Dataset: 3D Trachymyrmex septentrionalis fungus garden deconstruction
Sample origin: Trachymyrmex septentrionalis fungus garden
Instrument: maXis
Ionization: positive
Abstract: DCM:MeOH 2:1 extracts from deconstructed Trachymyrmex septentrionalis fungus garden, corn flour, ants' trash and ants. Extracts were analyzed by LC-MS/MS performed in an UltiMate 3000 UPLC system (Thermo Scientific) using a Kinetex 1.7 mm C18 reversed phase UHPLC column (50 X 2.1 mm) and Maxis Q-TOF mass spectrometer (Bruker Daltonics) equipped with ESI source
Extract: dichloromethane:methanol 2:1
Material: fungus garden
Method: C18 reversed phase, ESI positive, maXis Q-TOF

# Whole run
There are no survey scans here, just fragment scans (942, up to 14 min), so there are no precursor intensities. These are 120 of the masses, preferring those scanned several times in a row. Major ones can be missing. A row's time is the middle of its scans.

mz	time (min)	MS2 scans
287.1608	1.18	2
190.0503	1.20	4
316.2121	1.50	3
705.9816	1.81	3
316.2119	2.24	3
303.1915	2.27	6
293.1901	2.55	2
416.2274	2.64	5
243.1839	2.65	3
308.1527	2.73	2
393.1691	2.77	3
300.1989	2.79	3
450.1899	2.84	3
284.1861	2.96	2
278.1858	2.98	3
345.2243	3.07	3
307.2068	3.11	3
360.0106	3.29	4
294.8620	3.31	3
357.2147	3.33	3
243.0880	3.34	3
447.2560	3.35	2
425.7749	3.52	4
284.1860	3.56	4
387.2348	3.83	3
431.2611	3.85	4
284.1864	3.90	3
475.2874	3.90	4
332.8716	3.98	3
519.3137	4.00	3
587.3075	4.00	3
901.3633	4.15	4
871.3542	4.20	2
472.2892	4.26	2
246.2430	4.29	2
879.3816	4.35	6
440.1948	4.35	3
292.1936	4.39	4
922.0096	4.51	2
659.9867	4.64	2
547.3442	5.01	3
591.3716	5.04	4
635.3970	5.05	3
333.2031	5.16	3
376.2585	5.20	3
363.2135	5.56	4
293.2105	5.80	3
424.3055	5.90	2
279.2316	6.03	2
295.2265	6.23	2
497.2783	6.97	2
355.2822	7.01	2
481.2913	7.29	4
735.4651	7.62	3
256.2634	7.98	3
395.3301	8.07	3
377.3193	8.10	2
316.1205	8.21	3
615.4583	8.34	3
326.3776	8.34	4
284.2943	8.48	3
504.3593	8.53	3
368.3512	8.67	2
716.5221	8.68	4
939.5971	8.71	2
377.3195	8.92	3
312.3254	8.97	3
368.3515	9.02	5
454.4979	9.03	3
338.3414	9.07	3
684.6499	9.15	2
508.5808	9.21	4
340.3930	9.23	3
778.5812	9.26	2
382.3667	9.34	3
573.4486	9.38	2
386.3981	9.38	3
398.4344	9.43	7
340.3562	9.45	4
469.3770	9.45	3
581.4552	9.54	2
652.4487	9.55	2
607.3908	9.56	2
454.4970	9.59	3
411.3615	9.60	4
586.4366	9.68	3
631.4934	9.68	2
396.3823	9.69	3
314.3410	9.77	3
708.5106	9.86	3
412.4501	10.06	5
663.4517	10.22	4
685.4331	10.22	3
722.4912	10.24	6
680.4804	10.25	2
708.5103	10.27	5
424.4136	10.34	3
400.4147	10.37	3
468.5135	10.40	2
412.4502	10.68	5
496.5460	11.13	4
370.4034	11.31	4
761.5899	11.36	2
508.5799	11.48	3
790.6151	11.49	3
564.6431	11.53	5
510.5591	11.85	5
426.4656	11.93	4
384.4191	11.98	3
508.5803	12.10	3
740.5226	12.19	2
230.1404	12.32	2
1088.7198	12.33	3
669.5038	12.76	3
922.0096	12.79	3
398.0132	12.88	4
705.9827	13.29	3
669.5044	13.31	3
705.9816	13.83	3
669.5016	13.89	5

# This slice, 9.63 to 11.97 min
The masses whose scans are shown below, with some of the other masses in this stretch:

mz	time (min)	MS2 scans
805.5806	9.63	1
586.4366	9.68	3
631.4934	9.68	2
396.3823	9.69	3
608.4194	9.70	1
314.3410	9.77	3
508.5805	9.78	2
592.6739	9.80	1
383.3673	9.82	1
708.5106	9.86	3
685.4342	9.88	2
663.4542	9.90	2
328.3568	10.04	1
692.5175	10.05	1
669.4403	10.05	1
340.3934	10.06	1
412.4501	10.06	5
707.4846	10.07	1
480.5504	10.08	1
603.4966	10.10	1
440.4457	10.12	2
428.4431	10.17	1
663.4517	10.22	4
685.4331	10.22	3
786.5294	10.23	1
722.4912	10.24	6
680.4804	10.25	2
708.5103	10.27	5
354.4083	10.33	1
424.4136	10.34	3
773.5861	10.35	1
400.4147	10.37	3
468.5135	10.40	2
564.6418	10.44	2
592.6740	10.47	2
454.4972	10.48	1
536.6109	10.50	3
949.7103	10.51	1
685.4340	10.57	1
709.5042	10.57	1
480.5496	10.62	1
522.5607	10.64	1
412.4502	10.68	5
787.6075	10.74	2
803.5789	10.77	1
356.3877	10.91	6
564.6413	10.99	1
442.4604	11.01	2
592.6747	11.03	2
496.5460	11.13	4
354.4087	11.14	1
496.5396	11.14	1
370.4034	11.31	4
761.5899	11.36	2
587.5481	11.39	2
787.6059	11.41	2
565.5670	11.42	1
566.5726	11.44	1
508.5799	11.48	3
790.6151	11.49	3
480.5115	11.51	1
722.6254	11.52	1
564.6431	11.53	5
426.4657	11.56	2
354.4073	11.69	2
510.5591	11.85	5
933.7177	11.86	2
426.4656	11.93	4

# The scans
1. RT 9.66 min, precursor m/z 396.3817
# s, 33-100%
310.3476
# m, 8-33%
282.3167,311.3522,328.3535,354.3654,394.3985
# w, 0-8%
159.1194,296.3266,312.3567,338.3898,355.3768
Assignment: Tentative composition C25H50NO2+. This scan alone may not settle the call.
Fragment ions: 310.3476: C21H44N+ (C4H6O2 lost) | 282.3167: C19H40N+

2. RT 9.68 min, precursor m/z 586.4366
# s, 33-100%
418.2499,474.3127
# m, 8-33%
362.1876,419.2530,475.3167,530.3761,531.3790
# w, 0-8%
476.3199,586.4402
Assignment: Likely formula C36H60NO3P ([M+H]+, ion C36H61NO3P+). Likely class: Benzene and substituted derivatives.
Possible structures for C36H60NO3P [M+H]+ (probability): CCCCN(CCCC)P(=O)(Oc1ccc(C(C)(C)C)cc1C(C)(C)C)Oc1ccc(C(C)(C)C)cc1C(C)(C)C (in silico) 0.11 | CC(C)(C)c1cc(C(C)(C)C)c(OP(N)(=O)Oc2c(C(C)(C)C)cc(C(C)(C)C)cc2C(C)(C)C)c(C(C)(C)C)c1 (in silico) 0.03 | other 0.86
Fragment ions: 586.4402: precursor | 530.3761: C32H53NO3P+ (C4H8 lost) | 474.3127: C28H45NO3P+ | 418.2499: C24H37NO3P+ | 362.1876: C20H29NO3P+

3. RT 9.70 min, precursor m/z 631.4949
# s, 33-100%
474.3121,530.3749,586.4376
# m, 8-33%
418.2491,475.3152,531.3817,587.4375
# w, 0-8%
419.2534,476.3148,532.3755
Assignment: Tentative composition C37H68NaO6+. This scan alone may not settle the call. Some main peaks are unassigned, so the spectrum may be mixed.

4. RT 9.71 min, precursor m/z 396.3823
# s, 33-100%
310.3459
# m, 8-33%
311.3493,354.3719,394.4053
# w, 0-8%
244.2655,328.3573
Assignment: Tentative composition C25H50NO2+.
Fragment ions: 354.3719: C23H48NO+ (C2H2O lost) | 328.3573: C21H46NO+ (C4H4O lost) | 310.3459: C21H44N+ (C4H6O2 lost) | 244.2655: C15H34NO+

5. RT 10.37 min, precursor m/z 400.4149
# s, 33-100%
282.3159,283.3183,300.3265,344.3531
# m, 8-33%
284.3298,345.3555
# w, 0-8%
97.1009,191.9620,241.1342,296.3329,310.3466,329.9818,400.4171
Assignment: Tentative composition C25H54NO2+. This scan alone may not settle the call.
Fragment ions: 400.4171: precursor | 344.3531: C21H46NO2+ (C4H8 lost) | 310.3466: C21H44N+ (C4H10O2 lost) | 300.3265: C19H42NO+ | 296.3329: C20H42N+ | 282.3159: C19H40N+ | 97.1009: C7H13+

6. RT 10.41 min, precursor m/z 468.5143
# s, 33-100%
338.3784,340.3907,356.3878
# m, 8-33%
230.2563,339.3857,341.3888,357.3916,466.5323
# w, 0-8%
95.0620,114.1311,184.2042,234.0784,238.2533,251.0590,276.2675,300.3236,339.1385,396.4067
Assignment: The ion is C31H66NO+. This scan alone may not settle the call.
Fragment ions: 356.3878: C23H50NO+ | 338.3784: C23H48N+ | 238.2533: C16H32N+

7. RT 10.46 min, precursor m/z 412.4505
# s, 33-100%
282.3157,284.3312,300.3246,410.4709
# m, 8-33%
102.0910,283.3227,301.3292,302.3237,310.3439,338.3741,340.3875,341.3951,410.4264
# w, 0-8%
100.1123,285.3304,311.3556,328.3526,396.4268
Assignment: Tentative composition C27H58NO+. This scan alone may not settle the call.

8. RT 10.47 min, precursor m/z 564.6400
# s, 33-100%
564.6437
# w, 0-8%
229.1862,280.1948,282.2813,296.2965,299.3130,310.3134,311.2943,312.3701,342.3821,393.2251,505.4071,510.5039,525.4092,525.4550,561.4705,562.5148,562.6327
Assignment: Tentative composition C39H82N+. This scan alone may not settle the call.

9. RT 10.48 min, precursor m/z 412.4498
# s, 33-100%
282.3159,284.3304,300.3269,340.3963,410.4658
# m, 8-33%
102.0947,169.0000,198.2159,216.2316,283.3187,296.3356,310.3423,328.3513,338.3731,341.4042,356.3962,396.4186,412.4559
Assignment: Tentative composition C27H58NO+. This scan alone may not settle the call.
Fragment ions: 412.4559: precursor | 340.3963: C23H50N+ (C4H8O lost) | 300.3269: C19H42NO+ | 284.3304: C19H42N+ | 282.3159: C19H40N+ | 216.2316: C13H30NO+

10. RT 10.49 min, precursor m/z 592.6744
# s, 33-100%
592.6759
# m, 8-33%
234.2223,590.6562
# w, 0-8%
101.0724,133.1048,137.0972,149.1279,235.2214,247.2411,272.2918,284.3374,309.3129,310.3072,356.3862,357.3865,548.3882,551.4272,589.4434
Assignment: Tentative composition C41H86N+.

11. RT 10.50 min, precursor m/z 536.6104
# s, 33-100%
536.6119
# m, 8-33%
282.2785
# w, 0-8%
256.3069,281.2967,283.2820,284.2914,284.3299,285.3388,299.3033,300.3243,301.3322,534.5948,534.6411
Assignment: Tentative composition C37H78N+.

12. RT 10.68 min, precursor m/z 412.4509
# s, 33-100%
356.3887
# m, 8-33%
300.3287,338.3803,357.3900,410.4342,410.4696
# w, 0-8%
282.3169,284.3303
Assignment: Tentative composition C27H58NO+.
Fragment ions: 356.3887: C23H50NO+ (C4H8 lost) | 338.3803: C23H48N+ (C4H10O lost) | 300.3287: C19H42NO+ | 284.3303: C19H42N+ | 282.3169: C19H40N+

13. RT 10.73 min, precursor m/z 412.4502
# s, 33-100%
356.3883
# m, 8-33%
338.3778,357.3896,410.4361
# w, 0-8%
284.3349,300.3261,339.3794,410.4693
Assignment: Tentative composition C27H58NO+. This scan alone may not settle the call.
Fragment ions: 356.3883: C23H50NO+ (C4H8 lost) | 338.3778: C23H48N+ (C4H10O lost) | 300.3261: C19H42NO+

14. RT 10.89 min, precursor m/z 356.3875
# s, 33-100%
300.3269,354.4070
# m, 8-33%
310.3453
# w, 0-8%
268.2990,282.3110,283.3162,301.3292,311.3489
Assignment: Tentative composition C23H50NO+. Possibly formed in the source.

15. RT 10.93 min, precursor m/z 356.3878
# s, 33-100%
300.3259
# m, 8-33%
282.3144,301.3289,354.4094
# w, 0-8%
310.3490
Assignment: Tentative composition C23H50NO+. Possibly formed in the source.
Fragment ions: 310.3490: C21H44N+ (C2H6O lost) | 300.3259: C19H42NO+ (C4H8 lost)

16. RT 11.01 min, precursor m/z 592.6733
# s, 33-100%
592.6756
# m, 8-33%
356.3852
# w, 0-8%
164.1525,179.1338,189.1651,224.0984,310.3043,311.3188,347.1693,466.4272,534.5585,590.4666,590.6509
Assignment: Tentative composition C41H86N+. This scan alone may not settle the call.

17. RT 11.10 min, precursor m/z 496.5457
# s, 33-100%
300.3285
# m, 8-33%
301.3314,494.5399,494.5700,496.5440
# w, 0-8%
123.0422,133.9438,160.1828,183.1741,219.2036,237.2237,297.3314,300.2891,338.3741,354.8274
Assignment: The ion is C33H70NO+. This scan alone may not settle the call.
Fragment ions: 300.3285: C19H42NO+ | 183.1741: C12H23O+

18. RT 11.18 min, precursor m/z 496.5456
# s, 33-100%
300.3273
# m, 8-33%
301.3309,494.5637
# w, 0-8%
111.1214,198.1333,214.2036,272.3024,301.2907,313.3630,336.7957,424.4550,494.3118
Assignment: The ion is C33H70NO+. This scan alone may not settle the call.
Fragment ions: 424.4550: C28H58NO+ (C5H12 lost) | 300.3273: C19H42NO+

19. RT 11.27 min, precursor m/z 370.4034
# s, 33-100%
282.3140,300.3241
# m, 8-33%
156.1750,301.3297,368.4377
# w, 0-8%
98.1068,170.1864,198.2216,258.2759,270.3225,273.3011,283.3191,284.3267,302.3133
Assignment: Tentative composition C24H52NO+. This scan alone may not settle the call.

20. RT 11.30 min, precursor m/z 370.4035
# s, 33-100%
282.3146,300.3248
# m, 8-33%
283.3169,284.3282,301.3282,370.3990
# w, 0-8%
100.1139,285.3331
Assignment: Tentative composition C24H52NO+. This scan alone may not settle the call.

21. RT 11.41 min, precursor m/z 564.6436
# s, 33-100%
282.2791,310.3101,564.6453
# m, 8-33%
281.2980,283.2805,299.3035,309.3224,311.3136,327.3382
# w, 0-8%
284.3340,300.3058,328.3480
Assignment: Tentative composition C39H82N+. This scan alone may not settle the call. Some main peaks are unassigned, so the spectrum may be mixed.

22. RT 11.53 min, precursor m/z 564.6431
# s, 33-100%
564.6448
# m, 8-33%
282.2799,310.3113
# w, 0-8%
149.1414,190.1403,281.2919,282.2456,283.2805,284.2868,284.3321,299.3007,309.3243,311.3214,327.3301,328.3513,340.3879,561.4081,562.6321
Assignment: Tentative composition C39H82N+. This scan alone may not settle the call.

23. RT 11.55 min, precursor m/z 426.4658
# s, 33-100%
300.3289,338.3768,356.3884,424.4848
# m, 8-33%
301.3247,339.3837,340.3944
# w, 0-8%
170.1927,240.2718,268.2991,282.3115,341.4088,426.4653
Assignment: Tentative composition C28H60NO+. This scan alone may not settle the call.

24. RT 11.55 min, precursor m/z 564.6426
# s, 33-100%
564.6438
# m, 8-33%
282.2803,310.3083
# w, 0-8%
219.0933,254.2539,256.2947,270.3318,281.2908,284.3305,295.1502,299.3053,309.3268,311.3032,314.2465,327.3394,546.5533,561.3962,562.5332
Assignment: Tentative composition C39H82N+. This scan alone may not settle the call.

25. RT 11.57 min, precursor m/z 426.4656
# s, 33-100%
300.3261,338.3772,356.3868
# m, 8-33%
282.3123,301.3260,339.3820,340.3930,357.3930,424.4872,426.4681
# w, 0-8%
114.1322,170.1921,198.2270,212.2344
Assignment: Tentative composition C28H60NO+. This scan alone may not settle the call.
Fragment ions: 426.4681: precursor | 340.3930: C23H50N+ (C5H10O lost) | 338.3772: C23H48N+ (C5H12O lost) | 300.3261: C19H42NO+ | 170.1921: C11H24N+

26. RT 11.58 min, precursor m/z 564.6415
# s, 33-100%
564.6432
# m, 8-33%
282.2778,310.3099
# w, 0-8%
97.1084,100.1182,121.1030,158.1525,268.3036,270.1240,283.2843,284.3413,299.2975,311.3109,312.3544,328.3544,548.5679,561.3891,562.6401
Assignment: Tentative composition C39H82N+. This scan alone may not settle the call.

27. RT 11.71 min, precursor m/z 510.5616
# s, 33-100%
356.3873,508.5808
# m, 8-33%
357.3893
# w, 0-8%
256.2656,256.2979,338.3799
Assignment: Tentative composition C34H72NO+. This scan alone may not settle the call.

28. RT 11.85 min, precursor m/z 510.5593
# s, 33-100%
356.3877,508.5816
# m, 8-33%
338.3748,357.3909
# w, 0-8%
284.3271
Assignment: Tentative composition C34H72NO+. This scan alone may not settle the call.
Fragment ions: 356.3877: C23H50NO+

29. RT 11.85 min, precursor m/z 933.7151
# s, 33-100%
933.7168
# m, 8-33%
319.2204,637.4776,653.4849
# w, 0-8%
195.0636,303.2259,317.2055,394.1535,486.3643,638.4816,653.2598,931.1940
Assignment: Tentative composition C57H98NaO8+. This scan alone may not settle the call.

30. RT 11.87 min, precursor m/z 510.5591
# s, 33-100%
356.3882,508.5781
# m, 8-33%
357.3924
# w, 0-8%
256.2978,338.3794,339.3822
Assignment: Tentative composition C34H72NO+. This scan alone may not settle the call.
Fragment ions: 356.3882: C23H50NO+ | 338.3794: C23H48N+

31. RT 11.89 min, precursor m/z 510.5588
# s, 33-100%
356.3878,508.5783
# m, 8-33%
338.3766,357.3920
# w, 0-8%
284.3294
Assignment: Tentative composition C34H72NO+. This scan alone may not settle the call.
Fragment ions: 356.3878: C23H50NO+

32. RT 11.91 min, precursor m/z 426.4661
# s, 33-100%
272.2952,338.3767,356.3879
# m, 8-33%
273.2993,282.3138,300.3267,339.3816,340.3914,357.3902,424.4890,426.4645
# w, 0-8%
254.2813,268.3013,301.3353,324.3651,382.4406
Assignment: Tentative composition C28H60NO+.

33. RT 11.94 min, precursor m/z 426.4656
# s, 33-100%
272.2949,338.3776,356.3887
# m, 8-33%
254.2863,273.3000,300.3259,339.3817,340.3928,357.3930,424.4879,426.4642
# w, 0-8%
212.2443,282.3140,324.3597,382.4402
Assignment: Tentative composition C28H60NO+.
Fragment ions: 426.4642: precursor | 382.4402: C26H56N+ (C2H4O lost) | 356.3887: C23H50NO+ (C5H10 lost) | 340.3928: C23H50N+ (C5H10O lost) | 338.3776: C23H48N+ (C5H12O lost) | 300.3259: C19H42NO+ | 272.2949: C17H38NO+ | 254.2863: C17H36N+

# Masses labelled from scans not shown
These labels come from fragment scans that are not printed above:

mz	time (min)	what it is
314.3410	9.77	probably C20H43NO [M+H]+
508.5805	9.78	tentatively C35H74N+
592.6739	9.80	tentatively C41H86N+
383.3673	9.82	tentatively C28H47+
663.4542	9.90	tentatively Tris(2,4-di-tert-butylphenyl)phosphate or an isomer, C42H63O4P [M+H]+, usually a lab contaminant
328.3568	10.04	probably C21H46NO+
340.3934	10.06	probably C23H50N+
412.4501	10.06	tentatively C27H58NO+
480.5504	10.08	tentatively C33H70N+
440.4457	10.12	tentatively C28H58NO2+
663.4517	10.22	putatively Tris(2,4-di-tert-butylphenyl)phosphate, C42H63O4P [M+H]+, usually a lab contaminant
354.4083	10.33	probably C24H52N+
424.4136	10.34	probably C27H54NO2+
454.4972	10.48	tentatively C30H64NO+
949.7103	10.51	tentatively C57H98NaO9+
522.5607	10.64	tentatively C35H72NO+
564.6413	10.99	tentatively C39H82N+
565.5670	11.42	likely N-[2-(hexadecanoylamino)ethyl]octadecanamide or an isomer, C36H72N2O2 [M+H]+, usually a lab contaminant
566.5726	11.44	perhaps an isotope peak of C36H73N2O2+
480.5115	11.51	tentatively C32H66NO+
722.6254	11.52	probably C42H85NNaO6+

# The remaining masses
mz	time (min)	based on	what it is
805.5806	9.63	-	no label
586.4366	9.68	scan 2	probably C36H60NO3P [M+H]+
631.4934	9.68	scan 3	tentatively C37H68NaO6+ (the spectrum may be mixed)
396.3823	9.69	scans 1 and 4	tentatively C25H50NO2+
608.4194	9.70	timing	probably [M+Na]+ of the molecule that gives 586.4366 (C36H60NO3P)
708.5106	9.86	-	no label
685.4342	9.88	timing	probably [M+Na]+ of the molecule that gives 663.4542 (tentatively Tris(2,4-di-tert-butylphenyl)phosphate or an isomer), usually a lab contaminant
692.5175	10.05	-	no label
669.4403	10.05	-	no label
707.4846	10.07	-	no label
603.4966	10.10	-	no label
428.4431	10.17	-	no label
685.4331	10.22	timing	probably [M+Na]+ of the molecule that gives 663.4517 (putatively Tris(2,4-di-tert-butylphenyl)phosphate), usually a lab contaminant
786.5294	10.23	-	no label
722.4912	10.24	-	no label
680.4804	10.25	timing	probably [M+NH4]+ of the molecule that gives 663.4517 (putatively Tris(2,4-di-tert-butylphenyl)phosphate), usually a lab contaminant
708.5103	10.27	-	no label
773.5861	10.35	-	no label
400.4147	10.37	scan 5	tentatively C25H54NO2+
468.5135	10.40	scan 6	probably C31H66NO+
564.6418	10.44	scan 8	tentatively C39H82N+
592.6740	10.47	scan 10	tentatively C41H86N+
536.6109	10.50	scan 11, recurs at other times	tentatively C37H78N+ (perhaps background, or a peak's tail)
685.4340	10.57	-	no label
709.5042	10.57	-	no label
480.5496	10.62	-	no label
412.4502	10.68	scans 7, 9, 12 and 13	tentatively C27H58NO+
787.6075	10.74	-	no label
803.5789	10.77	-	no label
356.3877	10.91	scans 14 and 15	tentatively C23H50NO+
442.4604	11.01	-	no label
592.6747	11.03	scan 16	tentatively C41H86N+
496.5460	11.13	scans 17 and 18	probably C33H70NO+
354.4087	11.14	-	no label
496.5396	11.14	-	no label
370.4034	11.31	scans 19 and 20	tentatively C24H52NO+
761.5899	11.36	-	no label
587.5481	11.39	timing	probably [M+Na]+ of the molecule that gives 565.5670 (likely N-[2-(hexadecanoylamino)ethyl]octadecanamide or an isomer), usually a lab contaminant
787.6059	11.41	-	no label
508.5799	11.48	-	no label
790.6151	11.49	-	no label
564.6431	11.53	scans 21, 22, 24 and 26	tentatively C39H82N+ (the spectrum may be mixed)
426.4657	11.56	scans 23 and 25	tentatively C28H60NO+
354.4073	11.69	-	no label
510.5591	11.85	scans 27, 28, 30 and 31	tentatively C34H72NO+
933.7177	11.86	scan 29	tentatively C57H98NaO8+
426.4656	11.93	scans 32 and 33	tentatively C28H60NO+

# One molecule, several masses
- At 9.68 min, 2 masses probably come from one molecule, C36H60NO3P: 586.4366 [M+H]+ and 608.4194 [M+Na]+.
- At 9.90 min, 2 masses probably come from one molecule, tentatively Tris(2,4-di-tert-butylphenyl)phosphate or an isomer (C42H63O4P), usually a lab contaminant: 663.4542 [M+H]+ and 685.4342 [M+Na]+.
- At 10.22 min, 3 masses probably come from one molecule, putatively Tris(2,4-di-tert-butylphenyl)phosphate (C42H63O4P), usually a lab contaminant: 663.4517 [M+H]+, 685.4331 [M+Na]+ and 680.4804 [M+NH4]+.
- At 11.42 min, 2 masses probably come from one molecule, likely N-[2-(hexadecanoylamino)ethyl]octadecanamide or an isomer (C36H72N2O2), usually a lab contaminant: 565.5670 [M+H]+ and 587.5481 [M+Na]+.